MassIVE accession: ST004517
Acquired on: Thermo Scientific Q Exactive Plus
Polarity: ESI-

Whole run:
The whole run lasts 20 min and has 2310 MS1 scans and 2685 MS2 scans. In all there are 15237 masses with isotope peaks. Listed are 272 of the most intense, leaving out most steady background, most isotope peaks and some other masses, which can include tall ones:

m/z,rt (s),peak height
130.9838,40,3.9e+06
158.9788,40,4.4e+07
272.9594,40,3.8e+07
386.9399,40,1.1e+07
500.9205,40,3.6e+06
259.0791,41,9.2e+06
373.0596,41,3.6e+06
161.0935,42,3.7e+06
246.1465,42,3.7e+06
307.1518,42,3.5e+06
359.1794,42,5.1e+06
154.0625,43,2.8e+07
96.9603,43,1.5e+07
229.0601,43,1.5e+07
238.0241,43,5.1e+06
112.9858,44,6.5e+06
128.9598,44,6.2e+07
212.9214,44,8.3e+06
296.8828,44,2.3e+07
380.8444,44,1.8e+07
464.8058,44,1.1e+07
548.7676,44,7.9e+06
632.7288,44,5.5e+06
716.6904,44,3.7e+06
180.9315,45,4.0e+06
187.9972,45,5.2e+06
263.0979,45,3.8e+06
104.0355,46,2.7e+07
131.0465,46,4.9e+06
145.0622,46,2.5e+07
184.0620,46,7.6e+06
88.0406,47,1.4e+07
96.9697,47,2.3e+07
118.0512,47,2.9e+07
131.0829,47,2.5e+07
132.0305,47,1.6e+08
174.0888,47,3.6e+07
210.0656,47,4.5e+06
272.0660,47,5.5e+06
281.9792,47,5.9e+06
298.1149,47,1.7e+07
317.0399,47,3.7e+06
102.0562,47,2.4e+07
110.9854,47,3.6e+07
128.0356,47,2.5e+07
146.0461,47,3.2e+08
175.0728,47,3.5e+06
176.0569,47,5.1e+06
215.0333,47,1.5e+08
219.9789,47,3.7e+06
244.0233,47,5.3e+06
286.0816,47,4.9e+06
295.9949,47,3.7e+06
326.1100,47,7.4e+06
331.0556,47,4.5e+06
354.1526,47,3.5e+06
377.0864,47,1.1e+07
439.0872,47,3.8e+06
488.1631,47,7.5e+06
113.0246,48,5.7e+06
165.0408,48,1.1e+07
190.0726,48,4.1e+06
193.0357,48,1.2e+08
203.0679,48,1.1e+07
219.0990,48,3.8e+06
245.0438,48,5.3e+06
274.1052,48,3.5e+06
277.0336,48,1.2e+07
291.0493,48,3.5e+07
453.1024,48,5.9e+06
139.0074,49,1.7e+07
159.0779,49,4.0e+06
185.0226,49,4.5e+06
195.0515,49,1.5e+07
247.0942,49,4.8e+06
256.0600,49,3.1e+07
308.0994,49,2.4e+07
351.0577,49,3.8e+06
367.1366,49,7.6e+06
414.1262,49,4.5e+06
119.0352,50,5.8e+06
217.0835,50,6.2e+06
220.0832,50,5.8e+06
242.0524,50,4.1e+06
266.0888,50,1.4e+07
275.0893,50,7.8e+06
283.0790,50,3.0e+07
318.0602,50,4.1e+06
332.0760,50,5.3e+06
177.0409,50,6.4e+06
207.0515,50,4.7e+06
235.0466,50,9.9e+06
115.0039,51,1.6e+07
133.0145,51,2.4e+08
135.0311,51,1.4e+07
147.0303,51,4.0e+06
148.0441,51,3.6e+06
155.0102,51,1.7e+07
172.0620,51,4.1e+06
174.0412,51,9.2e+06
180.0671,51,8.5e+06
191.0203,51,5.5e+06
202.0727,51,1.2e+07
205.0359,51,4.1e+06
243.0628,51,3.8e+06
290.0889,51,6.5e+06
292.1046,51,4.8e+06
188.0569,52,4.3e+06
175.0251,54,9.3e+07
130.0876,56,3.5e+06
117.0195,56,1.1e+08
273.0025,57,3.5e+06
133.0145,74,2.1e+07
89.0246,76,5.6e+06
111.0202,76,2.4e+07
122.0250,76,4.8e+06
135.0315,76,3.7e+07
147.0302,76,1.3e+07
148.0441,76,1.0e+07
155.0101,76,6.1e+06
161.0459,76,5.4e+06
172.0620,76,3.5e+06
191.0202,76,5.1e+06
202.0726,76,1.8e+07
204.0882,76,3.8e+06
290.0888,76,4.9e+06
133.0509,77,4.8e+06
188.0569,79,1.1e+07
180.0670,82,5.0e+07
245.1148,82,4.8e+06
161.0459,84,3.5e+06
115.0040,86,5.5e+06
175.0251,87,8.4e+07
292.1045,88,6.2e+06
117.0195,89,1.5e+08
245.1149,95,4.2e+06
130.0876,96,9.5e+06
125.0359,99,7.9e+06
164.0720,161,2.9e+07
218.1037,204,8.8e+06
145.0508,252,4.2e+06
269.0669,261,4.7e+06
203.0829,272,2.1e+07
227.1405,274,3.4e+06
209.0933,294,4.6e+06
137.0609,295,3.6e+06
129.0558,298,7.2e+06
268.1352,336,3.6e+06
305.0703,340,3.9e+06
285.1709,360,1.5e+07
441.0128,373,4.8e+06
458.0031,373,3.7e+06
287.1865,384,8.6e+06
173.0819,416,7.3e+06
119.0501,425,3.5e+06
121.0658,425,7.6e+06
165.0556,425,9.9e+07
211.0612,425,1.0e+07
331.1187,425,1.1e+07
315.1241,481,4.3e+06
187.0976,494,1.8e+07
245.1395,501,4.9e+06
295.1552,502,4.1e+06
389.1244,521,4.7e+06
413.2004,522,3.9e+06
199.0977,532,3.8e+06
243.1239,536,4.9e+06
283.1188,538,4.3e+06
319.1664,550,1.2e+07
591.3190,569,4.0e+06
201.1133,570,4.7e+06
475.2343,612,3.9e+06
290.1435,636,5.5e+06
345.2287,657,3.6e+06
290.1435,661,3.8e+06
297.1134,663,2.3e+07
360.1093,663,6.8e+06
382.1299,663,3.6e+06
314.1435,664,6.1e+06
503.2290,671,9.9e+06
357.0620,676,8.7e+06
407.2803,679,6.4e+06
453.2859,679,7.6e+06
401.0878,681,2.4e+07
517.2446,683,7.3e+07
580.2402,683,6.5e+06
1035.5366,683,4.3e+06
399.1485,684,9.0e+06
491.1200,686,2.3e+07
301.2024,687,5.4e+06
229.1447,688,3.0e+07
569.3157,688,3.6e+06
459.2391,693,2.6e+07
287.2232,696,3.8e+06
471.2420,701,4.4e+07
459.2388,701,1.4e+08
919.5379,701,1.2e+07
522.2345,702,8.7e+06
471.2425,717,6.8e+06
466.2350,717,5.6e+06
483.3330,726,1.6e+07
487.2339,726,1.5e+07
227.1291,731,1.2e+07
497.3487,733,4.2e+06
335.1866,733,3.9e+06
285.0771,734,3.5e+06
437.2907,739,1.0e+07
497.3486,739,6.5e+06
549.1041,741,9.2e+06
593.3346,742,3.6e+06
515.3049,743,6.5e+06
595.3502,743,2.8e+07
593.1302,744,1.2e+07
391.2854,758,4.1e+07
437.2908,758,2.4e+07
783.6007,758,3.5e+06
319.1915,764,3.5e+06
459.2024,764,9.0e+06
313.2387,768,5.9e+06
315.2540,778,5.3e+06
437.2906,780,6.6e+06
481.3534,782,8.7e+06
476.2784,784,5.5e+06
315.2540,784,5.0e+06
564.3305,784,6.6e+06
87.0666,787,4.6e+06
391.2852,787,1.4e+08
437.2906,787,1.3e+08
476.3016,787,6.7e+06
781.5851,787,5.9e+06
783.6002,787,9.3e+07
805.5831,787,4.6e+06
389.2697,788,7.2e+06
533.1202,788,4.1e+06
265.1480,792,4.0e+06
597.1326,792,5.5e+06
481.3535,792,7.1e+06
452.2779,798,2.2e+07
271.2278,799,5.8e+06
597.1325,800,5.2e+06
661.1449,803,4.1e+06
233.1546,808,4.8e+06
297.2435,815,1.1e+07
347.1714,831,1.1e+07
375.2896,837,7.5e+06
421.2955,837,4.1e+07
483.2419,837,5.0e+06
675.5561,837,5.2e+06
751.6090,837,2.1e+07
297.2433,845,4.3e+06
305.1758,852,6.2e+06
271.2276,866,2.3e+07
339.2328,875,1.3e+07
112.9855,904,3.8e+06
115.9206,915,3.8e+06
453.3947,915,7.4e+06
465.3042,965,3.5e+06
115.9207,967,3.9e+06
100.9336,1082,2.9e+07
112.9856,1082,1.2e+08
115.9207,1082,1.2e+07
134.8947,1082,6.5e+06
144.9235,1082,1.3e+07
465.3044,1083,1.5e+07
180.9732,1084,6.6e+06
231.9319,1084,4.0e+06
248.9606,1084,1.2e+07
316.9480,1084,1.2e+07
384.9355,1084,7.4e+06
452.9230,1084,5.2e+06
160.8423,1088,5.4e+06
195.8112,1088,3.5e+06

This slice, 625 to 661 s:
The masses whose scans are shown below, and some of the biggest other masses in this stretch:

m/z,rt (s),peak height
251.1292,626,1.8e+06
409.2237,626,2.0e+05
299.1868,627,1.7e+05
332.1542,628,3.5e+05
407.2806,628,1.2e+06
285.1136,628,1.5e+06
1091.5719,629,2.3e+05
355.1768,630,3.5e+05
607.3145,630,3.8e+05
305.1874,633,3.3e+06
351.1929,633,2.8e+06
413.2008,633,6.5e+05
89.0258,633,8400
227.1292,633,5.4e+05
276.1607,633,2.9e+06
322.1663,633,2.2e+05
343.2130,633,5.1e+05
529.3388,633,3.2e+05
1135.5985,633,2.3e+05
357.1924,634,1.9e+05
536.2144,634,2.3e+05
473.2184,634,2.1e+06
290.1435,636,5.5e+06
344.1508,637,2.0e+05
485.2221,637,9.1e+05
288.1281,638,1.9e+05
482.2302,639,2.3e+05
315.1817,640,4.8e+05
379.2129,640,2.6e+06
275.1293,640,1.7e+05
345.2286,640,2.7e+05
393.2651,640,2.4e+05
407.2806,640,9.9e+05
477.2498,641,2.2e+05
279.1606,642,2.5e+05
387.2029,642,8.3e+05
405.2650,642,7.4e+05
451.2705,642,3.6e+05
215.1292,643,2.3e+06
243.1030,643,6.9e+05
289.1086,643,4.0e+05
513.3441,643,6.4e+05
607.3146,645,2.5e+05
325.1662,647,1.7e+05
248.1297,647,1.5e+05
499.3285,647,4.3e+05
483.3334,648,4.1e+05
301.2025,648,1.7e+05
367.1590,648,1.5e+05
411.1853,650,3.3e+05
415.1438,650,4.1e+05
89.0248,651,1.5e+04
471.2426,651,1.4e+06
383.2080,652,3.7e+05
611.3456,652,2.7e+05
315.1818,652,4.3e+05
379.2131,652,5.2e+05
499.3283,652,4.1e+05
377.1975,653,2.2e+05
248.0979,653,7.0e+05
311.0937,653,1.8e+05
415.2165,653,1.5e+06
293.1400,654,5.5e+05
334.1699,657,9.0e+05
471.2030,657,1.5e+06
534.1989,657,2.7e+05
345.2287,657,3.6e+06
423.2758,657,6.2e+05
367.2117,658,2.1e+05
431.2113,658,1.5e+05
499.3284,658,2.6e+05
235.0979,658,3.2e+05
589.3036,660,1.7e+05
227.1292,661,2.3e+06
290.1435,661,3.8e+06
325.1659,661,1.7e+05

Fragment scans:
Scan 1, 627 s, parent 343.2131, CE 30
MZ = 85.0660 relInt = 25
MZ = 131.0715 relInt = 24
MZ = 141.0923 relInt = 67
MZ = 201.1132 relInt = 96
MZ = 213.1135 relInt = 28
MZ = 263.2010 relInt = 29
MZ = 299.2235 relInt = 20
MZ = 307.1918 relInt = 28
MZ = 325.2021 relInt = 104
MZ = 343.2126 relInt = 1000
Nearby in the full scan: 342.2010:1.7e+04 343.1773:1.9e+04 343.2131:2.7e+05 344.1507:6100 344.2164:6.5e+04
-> A weak lead: FA 18:2;O4, C18H32O6, [M-H]-.
Peaks:
  85.0660 C5H9O-
  131.0715 C6H11O3-
  141.0923 C8H13O2-
  201.1132 C10H17O4-
  213.1135 C11H17O4-
  263.2010 C17H27O2- (loss of CH4O4)
  299.2235 C17H31O4- (loss of CO2)
  307.1918 C18H27O4- (loss of 2 H2O)
  325.2021 C18H29O5- (loss of H2O)
  343.2126 C18H31O6- precursor

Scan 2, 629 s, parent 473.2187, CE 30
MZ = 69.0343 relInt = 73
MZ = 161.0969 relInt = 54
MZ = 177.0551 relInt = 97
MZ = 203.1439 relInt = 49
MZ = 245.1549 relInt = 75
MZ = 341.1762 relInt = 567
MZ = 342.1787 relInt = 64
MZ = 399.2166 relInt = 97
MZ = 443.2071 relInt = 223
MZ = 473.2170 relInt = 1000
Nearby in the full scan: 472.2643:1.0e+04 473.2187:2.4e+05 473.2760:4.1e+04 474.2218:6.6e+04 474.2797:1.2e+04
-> Likely formula C26H34O8 ([M-H]-, ion C26H33O8-).
Peaks:
  69.0343 C4H5O-
  161.0969 C11H13O-
  177.0551 C10H9O3-
  203.1439 C14H19O-
  245.1549 C16H21O2-
  341.1762 C21H25O4-
  399.2166 C24H31O5- (loss of C2H2O3)
  443.2071 C25H31O7- (loss of CH2O)
  473.2170 C26H33O8- precursor

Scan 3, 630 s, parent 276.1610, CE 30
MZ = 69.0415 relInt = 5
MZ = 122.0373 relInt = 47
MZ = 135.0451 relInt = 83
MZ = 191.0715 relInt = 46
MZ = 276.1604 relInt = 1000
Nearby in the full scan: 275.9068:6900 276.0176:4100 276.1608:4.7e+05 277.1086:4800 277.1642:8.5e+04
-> Composition C16H22NO3-; not identified further.
Possible structures for C16H23NO3 [M-H]- (probability):
  O=C(CCCCc1ccc(O)c(O)c1)N1CCCCC1, p=0.11
  something else, p=0.89
Peaks:
  122.0373 C7H6O2-•
  135.0451 C8H7O2-
  191.0715 C11H11O3- (loss of C5H11N)
  276.1604 C16H22NO3- precursor

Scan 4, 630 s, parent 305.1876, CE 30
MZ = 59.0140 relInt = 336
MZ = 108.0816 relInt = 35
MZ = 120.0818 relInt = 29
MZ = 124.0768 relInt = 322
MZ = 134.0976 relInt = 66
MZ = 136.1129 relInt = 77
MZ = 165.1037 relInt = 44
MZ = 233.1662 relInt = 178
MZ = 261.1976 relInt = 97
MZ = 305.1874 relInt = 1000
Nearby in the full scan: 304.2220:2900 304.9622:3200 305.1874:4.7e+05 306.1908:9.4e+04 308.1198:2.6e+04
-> Composition C17H25N2O3-; not identified further.
Peaks:
  59.0140 C2H3O2-
  108.0816 C7H10N-
  120.0818 C8H10N-
  124.0768 C7H10NO-
  134.0976 C9H12N-
  136.1129 C9H14N-
  165.1037 C9H13N2O-
  233.1662 C14H21N2O- (loss of C3H4O2)
  261.1976 C16H25N2O- (loss of CO2)
  305.1874 C17H25N2O3- precursor

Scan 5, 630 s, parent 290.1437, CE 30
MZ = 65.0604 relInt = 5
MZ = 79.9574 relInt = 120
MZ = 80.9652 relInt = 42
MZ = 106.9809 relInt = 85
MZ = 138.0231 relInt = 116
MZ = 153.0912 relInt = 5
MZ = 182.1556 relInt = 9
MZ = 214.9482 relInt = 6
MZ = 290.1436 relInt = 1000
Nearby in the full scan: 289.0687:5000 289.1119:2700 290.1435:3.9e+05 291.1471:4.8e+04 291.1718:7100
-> Likely formula C13H25NO4S ([M-H]-, ion C13H24NO4S-).
Peaks:
  80.9652 HO3S-
  106.9809 C2H3O3S-
  138.0231 C3H8NO3S-
  153.0912 C9H13O2-
  182.1556 C11H20NO-
  290.1436 C13H24NO4S- precursor

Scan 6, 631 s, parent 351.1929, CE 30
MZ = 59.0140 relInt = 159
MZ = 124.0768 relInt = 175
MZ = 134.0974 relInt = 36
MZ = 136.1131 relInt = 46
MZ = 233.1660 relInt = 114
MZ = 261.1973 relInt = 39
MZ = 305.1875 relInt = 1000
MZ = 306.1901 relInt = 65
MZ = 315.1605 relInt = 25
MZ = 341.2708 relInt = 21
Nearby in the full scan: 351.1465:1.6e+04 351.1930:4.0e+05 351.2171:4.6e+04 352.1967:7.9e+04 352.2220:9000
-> Composition C18H27N2O5-; not identified further.
Peaks:
  59.0140 C2H3O2-
  124.0768 C7H10NO-
  136.1131 C9H14N-
  233.1660 C14H21N2O-
  305.1875 C17H25N2O3- (loss of CH2O2)

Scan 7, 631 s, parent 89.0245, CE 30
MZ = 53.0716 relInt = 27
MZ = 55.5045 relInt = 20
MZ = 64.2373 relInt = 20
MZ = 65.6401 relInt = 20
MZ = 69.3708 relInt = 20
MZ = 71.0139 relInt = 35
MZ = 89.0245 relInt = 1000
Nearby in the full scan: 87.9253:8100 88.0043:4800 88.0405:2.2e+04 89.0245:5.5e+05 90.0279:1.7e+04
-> Composition C3H5O3-; not identified further. A better scan would help confirm this.

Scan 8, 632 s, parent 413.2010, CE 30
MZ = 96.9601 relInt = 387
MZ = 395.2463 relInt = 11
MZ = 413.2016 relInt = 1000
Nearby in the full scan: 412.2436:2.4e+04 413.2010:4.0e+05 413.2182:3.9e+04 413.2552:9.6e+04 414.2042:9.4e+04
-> Best ion formula, uncertain: C21H33O6S-. A better scan would help confirm this.
Possible structures for C21H34O6S [M-H]- (probability):
  CC(=O)C1CCC2C3CCC4CC(O)(OS(=O)(=O)O)CCC4(C)C3CCC12C, p=0.17
  CC(O)C1(O)CCC2C3CC=C4CC(OS(=O)(=O)O)CCC4(C)C3CCC21C, p=0.04
  N-Palmitoyl Arginine, CC12CCC3C(CCC4CCCCC43C)C1CCC2=CC(O)(O)OS(=O)(=O)O, p=0.03
  5.alpha.-Pregnan-3.alpha.,17-diol-20-one 3-sulfate, CC(=O)C1(O)CCC2C3CCC4CC(OS(=O)(=O)O)CCC4(C)C3CCC21C, p=0.03
  something else, p=0.73
Peaks:
  96.9601 HO4S-
  413.2016 C21H33O6S- precursor

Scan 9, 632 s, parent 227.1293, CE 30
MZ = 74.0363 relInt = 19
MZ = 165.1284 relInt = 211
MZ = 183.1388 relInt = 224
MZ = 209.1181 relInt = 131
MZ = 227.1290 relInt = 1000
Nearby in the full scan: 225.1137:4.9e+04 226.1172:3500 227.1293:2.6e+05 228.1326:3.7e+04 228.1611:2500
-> Likely formula C12H20O4 ([M-H]-, ion C12H19O4-).
Peaks:
  165.1284 C11H17O- (loss of CH2O3)
  183.1388 C11H19O2- (loss of CO2)
  209.1181 C12H17O3- (loss of H2O)
  227.1290 C12H19O4- precursor

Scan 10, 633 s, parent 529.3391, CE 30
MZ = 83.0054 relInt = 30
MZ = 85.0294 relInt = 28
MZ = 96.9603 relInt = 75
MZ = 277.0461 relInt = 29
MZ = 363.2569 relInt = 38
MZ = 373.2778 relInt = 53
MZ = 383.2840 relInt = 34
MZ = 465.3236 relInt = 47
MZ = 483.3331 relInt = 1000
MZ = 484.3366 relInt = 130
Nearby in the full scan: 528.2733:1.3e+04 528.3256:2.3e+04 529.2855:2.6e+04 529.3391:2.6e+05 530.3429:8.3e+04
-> Composition C28H49O9-; not identified further. Class: Steroids and steroid derivatives.
Peaks:
  465.3236 C27H45O6- (loss of CH2O2 + H2O)
  483.3331 C27H47O7- (loss of CH2O2)

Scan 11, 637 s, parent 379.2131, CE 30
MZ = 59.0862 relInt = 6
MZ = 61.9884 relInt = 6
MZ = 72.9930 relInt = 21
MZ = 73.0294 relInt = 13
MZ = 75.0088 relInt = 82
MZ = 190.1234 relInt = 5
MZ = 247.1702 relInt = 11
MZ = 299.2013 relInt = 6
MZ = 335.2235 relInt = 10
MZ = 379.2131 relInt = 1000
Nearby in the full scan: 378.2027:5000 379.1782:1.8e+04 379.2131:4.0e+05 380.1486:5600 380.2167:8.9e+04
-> Composition C21H31O6-; not identified further. Class: Steroids and steroid derivatives.
Possible structures for C21H32O6 [M-H]- (probability):
  CC12CCC(O)CC1CCC1C2C(=O)CC2(C)C1CCC2(O)C(O)C(=O)O, p=0.36
  something else, p=0.64
Peaks:
  59.0862 C4H11-
  72.9930 C2HO3-
  73.0294 C3H5O2-
  75.0088 C2H3O3-
  247.1702 C16H23O2-
  299.2013 C20H27O2- (loss of CH4O4)
  335.2235 C20H31O4- (loss of CO2)
  379.2131 C21H31O6- precursor

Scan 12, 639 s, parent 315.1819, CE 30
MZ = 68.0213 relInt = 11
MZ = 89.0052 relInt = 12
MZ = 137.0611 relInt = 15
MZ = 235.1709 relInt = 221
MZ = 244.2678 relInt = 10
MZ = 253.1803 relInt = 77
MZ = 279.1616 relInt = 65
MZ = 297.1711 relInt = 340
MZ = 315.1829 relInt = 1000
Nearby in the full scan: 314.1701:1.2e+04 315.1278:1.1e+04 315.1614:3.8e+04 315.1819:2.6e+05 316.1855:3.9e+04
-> Probably FA 16:2;O4, C16H28O6, as [M-H]-.
Peaks:
  137.0611 C8H9O2-
  235.1709 C15H23O2- (loss of CH4O4)
  253.1803 C15H25O3- (loss of CH2O3)
  297.1711 C16H25O5- (loss of H2O)
  315.1829 C16H27O6- precursor

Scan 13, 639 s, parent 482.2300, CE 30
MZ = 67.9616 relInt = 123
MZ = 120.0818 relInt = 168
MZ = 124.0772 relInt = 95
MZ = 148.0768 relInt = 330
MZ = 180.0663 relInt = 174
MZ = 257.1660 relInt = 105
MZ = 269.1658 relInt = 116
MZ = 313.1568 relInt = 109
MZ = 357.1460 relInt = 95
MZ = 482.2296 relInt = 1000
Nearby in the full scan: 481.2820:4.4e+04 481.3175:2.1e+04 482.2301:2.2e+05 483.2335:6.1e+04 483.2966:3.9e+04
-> Best ion formula, uncertain: C26H32N3O6-.
Peaks:
  120.0818 C8H10N-
  124.0772 C7H10NO-
  148.0768 C9H10NO-
  180.0663 C9H10NO3-
  257.1660 C16H21N2O-
  269.1658 C17H21N2O-
  313.1568 C18H21N2O3-
  357.1460 C19H21N2O5-
  482.2296 C26H32N3O6- precursor

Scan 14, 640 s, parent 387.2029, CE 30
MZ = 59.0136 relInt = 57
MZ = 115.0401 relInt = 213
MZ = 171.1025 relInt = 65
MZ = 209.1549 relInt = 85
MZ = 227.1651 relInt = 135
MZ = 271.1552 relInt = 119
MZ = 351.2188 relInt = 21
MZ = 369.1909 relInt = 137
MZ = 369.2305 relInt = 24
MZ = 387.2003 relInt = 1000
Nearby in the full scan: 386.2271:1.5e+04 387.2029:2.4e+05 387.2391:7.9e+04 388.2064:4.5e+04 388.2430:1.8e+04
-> Composition C19H31O8-; not identified further. Class: Fatty Acyls.
Peaks:
  59.0136 C2H3O2-
  115.0401 C5H7O3-
  171.1025 C9H15O3-
  209.1549 C13H21O2-
  227.1651 C13H23O3-
  271.1552 C14H23O5-
  369.1909 C19H29O7- (loss of H2O)
  387.2003 C19H31O8- precursor

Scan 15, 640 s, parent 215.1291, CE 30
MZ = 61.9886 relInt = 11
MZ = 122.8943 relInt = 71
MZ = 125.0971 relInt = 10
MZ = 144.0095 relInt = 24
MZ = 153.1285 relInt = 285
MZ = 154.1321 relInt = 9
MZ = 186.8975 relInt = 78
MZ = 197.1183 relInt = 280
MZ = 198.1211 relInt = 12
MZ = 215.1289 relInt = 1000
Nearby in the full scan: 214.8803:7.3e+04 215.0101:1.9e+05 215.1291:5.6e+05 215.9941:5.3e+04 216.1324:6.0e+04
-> Tentatively Undecanedioic acid, O=C(O)CCCCCCCCCC(=O)O (C11H20O4, [M-H]-). Class: Fatty Acyls.
Possible structures for C11H20O4 [M-H]- (probability):
  Undecanedioic acid, O=C(O)CCCCCCCCCC(=O)O, p=0.59
  something else, p=0.41
Peaks:
  153.1285 C10H17O- (loss of CH2O3)
  197.1183 C11H17O3- (loss of H2O)
  215.1289 C11H19O4- precursor

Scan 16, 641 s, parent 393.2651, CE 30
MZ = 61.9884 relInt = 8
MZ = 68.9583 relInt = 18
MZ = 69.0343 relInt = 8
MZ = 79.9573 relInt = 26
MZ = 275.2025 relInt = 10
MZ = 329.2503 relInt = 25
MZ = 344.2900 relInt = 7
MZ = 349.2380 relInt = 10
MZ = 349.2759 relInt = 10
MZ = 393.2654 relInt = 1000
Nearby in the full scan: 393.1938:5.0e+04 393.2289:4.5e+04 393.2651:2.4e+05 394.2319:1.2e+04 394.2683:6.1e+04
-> Best ion formula, uncertain: C23H37O5-.

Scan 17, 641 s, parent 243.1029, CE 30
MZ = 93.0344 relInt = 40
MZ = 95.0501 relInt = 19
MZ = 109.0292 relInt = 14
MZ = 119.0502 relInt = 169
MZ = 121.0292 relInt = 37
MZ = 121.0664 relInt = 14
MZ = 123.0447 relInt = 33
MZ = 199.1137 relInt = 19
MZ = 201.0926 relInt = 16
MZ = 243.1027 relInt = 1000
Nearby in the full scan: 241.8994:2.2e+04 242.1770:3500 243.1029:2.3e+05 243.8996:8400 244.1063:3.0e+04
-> Composition C15H15O3-; not identified further.
Peaks:
  93.0344 C6H5O-
  95.0501 C6H7O-
  109.0292 C6H5O2-
  119.0502 C8H7O-
  121.0292 C7H5O2-
  121.0664 C8H9O-
  123.0447 C7H7O2-
  199.1137 C14H15O- (loss of CO2)
  201.0926 C13H13O2- (loss of C2H2O)
  243.1027 C15H15O3- precursor

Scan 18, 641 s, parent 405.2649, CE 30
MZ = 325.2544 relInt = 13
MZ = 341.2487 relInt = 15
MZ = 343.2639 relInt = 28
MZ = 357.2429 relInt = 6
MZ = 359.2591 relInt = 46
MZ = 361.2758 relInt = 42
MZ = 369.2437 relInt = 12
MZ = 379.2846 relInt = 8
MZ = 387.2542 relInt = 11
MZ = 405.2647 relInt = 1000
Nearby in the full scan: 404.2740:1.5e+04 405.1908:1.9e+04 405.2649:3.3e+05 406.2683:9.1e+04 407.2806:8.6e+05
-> Composition C24H37O5-; not identified further. Class: Steroids and steroid derivatives.
Peaks:
  325.2544 C23H33O- (loss of CH4O4)
  341.2487 C23H33O2- (loss of CH2O2 + H2O)
  343.2639 C23H35O2- (loss of CH2O3)
  357.2429 C23H33O3- (loss of CH4O2)
  359.2591 C23H35O3- (loss of CH2O2)
  361.2758 C23H37O3- (loss of CO2)
  369.2437 C24H33O3- (loss of 2 H2O)
  387.2542 C24H35O4- (loss of H2O)
  405.2647 C24H37O5- precursor

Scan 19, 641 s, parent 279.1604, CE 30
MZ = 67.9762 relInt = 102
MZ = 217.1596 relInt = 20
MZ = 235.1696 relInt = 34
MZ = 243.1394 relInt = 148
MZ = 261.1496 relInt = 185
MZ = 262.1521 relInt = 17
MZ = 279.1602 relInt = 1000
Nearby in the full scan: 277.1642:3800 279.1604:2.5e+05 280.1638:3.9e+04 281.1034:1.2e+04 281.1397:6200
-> Composition C16H23O4-; not identified further.
Peaks:
  217.1596 C15H21O- (loss of CH2O3)
  235.1696 C15H23O2- (loss of CO2)
  243.1394 C16H19O2- (loss of 2 H2O)
  261.1496 C16H21O3- (loss of H2O)
  279.1602 C16H23O4- precursor

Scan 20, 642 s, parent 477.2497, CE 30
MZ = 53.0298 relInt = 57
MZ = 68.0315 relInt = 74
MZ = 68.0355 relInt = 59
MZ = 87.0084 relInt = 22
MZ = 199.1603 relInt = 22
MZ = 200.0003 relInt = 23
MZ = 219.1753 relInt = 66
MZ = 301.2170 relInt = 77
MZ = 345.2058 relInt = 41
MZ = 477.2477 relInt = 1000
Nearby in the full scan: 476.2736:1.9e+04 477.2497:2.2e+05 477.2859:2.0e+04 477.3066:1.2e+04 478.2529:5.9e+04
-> Best ion formula, uncertain: C26H37O8-.

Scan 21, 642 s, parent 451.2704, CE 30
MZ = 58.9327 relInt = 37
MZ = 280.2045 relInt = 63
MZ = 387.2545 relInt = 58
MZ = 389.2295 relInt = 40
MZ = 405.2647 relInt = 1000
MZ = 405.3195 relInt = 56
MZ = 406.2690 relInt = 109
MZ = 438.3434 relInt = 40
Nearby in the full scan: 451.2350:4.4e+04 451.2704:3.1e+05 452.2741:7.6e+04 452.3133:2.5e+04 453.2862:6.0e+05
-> Composition C25H39O7-; not identified further. Class: Steroids and steroid derivatives.
Peaks:
  387.2545 C24H35O4- (loss of CH2O2 + H2O)
  405.2647 C24H37O5- (loss of CH2O2)

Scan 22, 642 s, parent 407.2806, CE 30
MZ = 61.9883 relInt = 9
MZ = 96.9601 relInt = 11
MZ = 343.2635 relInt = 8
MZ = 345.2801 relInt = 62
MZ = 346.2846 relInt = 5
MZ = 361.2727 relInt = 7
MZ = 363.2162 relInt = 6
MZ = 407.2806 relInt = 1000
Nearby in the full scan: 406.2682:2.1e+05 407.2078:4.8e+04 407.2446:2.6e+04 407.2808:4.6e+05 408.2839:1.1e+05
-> Composition C24H39O5-; not identified further.
Peaks:
  343.2635 C23H35O2- (loss of CH2O2 + H2O)
  345.2801 C23H37O2- (loss of CH2O3)
  363.2162 C21H31O5- (loss of C3H8)
  407.2806 C24H39O5- precursor

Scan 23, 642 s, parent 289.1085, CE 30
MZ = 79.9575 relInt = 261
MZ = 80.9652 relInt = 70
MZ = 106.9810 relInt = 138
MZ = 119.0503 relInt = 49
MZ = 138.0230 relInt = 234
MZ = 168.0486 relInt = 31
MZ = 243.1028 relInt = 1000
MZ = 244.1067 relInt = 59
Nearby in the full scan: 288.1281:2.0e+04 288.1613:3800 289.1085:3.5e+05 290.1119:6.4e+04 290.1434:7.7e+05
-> Composition C16H17O5-; not identified further.
Peaks:
  119.0503 C8H7O-
  243.1028 C15H15O3- (loss of CH2O2)

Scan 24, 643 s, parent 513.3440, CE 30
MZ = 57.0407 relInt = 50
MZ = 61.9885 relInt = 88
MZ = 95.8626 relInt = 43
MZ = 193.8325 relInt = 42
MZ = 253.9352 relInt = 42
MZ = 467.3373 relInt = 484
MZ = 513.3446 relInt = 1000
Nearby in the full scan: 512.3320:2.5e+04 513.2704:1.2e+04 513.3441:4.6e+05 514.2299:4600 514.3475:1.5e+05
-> Best ion formula, uncertain: C28H49O8-.
Peaks:
  467.3373 C27H47O6- (loss of CH2O2)
  513.3446 C28H49O8- precursor

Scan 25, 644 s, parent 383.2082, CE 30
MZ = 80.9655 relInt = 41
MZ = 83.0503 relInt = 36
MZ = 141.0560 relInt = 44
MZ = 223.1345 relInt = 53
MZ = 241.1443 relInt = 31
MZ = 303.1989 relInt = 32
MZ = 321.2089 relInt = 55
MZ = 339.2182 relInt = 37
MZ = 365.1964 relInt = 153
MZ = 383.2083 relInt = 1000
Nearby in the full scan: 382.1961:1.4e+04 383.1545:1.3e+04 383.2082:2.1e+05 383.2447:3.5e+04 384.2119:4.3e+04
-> Composition C20H31O7-; not identified further.
Peaks:
  83.0503 C5H7O-
  141.0560 C7H9O3-
  223.1345 C13H19O3-
  241.1443 C13H21O4-
  339.2182 C19H31O5- (loss of CO2)
  365.1964 C20H29O6- (loss of H2O)
  383.2083 C20H31O7- precursor

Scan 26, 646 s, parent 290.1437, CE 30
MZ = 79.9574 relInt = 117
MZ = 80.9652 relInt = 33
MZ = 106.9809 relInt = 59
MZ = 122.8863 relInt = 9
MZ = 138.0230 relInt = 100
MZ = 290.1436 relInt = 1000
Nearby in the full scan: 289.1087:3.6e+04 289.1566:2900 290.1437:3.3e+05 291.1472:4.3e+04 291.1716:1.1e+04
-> Likely formula C13H25NO4S ([M-H]-, ion C13H24NO4S-).
Peaks:
  80.9652 HO3S-
  106.9809 C2H3O3S-
  138.0230 C3H8NO3S-
  290.1436 C13H24NO4S- precursor

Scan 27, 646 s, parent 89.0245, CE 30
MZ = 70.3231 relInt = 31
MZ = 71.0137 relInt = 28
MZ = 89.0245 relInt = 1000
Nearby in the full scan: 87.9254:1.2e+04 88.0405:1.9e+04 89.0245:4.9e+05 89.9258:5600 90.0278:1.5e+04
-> Composition C3H5O3-; not identified further. A better scan would help confirm this.

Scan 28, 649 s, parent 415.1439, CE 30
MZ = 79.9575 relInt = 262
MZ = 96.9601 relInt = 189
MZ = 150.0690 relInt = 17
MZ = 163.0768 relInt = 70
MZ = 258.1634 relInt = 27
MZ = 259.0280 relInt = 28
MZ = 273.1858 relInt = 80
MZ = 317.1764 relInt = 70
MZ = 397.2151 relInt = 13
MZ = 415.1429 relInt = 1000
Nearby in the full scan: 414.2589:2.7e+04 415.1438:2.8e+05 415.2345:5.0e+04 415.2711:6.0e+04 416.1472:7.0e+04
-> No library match. Tentative formulas, best first: C19H27O8S- 0.90. If right, neutral C19H28O8S, [M-H]-. If C19H27O8S-: peaks explained: 317.1764 C19H25O4-, 273.1858 C18H25O2-, 259.0280 C10H11O6S-, 163.0768 C10H11O2-, 96.9601 HO4S-.

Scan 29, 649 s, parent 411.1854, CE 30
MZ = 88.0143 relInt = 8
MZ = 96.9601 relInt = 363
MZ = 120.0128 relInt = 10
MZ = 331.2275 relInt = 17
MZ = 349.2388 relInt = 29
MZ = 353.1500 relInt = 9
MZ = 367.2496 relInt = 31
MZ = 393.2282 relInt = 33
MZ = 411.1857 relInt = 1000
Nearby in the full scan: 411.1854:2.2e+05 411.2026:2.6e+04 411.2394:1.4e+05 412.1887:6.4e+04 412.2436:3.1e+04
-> Best ion formula, uncertain: C21H31O6S-.
Possible structures for C21H32O6S [M-H]- (probability):
  17-Hydroxypregnenolone sulfate, CC(=O)C1(O)CCC2C3CC=C4CC(OS(=O)(=O)O)CCC4(C)C3CCC21C, p=0.26
  CC(=O)C1CCC2C3CC=C4C(O)C(OS(=O)(=O)O)CCC4(C)C3CCC12C, p=0.06
  CC(=O)C1CCC2C3CC(O)C4CC(OS(=O)(=O)O)CCC4(C)C3=CCC12C, p=0.04
  CC(OS(=O)(=O)O)C1(O)CCC2C3CCC4=CC(=O)CCC4(C)C3CCC21C, p=0.04
  something else, p=0.60
Peaks:
  96.9601 HO4S-
  331.2275 C21H31O3- (loss of SO3)
  411.1857 C21H31O6S- precursor

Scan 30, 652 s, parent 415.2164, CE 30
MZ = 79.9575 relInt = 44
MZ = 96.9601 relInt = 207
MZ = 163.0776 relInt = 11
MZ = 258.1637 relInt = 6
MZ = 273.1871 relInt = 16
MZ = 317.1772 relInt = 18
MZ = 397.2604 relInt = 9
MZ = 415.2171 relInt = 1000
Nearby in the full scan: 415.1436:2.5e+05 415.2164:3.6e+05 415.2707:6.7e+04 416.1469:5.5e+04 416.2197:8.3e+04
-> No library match. Tentative formulas, best first: C21H35O6S- 0.42. The spectrum may be mixed.

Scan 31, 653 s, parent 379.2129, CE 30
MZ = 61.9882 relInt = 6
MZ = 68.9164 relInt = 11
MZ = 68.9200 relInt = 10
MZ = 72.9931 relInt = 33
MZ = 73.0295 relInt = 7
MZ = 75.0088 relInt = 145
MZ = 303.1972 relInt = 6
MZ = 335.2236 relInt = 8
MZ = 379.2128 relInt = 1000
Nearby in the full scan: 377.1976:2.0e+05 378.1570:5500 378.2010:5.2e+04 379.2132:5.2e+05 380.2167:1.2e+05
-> Composition C21H31O6-; not identified further. Class: Steroids and steroid derivatives.
Possible structures for C21H32O6 [M-H]- (probability):
  CC12CCC(O)CC1CCC1C2C(=O)CC2(C)C1CCC2(O)C(O)C(=O)O, p=0.36
  something else, p=0.64
Peaks:
  72.9931 C2HO3-
  73.0295 C3H5O2-
  75.0088 C2H3O3-
  303.1972 C19H27O3- (loss of C2H4O3)
  335.2236 C20H31O4- (loss of CO2)
  379.2128 C21H31O6- precursor

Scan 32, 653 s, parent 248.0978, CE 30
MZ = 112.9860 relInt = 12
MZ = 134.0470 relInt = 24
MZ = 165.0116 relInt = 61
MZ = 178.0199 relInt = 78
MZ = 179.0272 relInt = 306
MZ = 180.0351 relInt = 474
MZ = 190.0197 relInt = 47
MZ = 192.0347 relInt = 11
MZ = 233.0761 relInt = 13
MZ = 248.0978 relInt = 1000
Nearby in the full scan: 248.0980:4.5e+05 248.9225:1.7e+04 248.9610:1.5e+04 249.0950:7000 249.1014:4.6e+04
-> Likely formula C11H15N5S ([M-H]-, ion C11H14N5S-).
Possible structures for C11H15N5S [M-H]- (probability):
  N-(3-methylbut-2-enyl)-2-methylsulfanyl-7H-purin-6-amine, CSc1nc(NCC=C(C)C)c2[nH]cnc2n1, p=0.43
  N-(3-methylbut-2-enyl)-8-methylsulfanyl-7H-purin-6-amine, CSc1nc2ncnc(NCC=C(C)C)c2[nH]1, p=0.09
  something else, p=0.48
Peaks:
  134.0470 C5H4N5-
  165.0116 C5H3N5S-•
  178.0199 C6H4N5S- (loss of C5H10)
  179.0272 C6H5N5S-•
  180.0351 C6H6N5S- (loss of C5H8)
  190.0197 C7H4N5S- (loss of C4H10)
  248.0978 C11H14N5S- precursor

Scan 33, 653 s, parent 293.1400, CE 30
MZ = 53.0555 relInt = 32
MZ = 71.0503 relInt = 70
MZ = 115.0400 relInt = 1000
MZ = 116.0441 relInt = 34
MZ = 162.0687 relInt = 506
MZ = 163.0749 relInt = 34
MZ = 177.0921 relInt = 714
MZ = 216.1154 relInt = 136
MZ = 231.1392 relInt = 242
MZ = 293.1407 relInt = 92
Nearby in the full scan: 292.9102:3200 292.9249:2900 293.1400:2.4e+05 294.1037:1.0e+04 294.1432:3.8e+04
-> Composition C16H21O5-; not identified further.
Peaks:
  71.0503 C4H7O-
  115.0400 C5H7O3-
  162.0687 C10H10O2-•
  177.0921 C11H13O2-
  216.1154 C14H16O2-•
  231.1392 C15H19O2- (loss of CH2O3)
  293.1407 C16H21O5- precursor

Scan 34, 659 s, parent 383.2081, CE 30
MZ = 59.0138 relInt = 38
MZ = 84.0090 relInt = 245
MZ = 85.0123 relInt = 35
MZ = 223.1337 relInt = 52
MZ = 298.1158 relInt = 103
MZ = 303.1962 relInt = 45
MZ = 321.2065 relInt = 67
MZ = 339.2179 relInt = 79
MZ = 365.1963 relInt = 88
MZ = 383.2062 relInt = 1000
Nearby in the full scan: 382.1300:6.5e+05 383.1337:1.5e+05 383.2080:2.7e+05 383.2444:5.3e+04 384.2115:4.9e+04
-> Best ion formula, uncertain: C20H31O7-.
Peaks:
  59.0138 C2H3O2-
  223.1337 C13H19O3-
  303.1962 C19H27O3- (loss of CH4O4)
  321.2065 C19H29O4- (loss of CH2O3)
  339.2179 C19H31O5- (loss of CO2)
  365.1963 C20H29O6- (loss of H2O)
  383.2062 C20H31O7- precursor

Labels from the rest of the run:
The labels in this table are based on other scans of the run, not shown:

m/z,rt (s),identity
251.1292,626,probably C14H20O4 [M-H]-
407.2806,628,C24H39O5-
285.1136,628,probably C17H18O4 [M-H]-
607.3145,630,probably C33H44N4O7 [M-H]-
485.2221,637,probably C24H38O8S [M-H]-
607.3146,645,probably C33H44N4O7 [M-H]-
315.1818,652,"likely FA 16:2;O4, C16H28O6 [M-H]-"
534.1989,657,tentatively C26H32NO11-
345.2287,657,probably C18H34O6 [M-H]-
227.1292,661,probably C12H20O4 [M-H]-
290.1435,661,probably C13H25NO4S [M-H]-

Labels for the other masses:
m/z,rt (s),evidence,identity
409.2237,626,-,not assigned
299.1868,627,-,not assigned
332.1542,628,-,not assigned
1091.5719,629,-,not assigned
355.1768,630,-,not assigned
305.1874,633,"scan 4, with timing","C17H25N2O3-, probably an in-source fragment of the molecule that gives 351.1929 (C18H27N2O5-)"
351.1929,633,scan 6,C18H27N2O5-
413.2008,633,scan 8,tentatively C21H33O6S-
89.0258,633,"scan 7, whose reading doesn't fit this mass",not assigned
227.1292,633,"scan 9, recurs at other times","probably C12H20O4 [M-H]- (perhaps background, or a peak's tail)"
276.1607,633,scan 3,C16H22NO3-
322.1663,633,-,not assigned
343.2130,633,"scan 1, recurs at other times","tentatively FA 18:2;O4, C18H32O6 [M-H]- (perhaps background, or a peak's tail)"
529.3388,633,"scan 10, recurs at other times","C28H49O9- (perhaps background, or a peak's tail)"
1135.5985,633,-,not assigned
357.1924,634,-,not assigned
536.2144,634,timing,probably [M+NO3]- of the molecule that gives 473.2184 (C26H34O8)
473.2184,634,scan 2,probably C26H34O8 [M-H]-
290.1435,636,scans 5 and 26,probably C13H25NO4S [M-H]-
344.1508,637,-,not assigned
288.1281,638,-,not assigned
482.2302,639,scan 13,tentatively C26H32N3O6-
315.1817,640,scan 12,"likely FA 16:2;O4, C16H28O6 [M-H]-"
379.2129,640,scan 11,C21H31O6-
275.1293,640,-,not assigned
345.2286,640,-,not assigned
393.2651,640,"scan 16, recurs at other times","tentatively C23H37O5- (perhaps background, or a peak's tail)"
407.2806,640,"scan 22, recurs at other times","C24H39O5- (perhaps background, or a peak's tail)"
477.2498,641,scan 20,tentatively C26H37O8-
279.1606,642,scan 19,C16H23O4-
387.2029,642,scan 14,C19H31O8-
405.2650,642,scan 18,C24H37O5-
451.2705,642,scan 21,C25H39O7-
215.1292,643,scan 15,"tentatively Undecanedioic acid, C11H20O4 [M-H]-"
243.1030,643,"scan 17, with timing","C15H15O3-, probably an in-source fragment of the molecule that gives 289.1086 (C16H17O5-)"
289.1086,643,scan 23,C16H17O5-
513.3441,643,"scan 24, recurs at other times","tentatively C28H49O8- (perhaps background, or a peak's tail)"
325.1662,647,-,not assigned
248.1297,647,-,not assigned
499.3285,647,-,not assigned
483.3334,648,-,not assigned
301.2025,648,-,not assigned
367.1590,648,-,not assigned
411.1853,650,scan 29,tentatively C21H31O6S-
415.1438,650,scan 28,not assigned
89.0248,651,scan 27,probably C3H5O3-
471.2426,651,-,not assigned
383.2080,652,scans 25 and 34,C20H31O7-
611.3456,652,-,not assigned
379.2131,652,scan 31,C21H31O6-
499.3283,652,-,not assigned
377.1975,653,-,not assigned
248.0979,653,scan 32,probably C11H15N5S [M-H]-
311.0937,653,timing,probably [M+NO3]- of the molecule that gives 248.0979 (C11H15N5S)
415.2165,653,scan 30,not assigned
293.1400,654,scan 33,C16H21O5-
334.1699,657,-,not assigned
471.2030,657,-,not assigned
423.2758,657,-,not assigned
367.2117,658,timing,probably [M+Na-2H]- of the molecule that gives 345.2287 (C18H34O6)
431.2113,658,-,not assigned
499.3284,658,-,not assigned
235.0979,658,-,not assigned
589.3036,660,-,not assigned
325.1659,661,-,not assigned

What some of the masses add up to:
- At 634 s, 2 masses probably come from one molecule, C26H34O8: 473.2184 [M-H]- and 536.2144 [M+NO3]-.
- At 653 s, 2 masses probably come from one molecule, C11H15N5S: 248.0979 [M-H]- and 311.0937 [M+NO3]-.
- At 657 s, 2 masses probably come from one molecule, C18H34O6: 345.2287 [M-H]- and 367.2117 [M+Na-2H]-.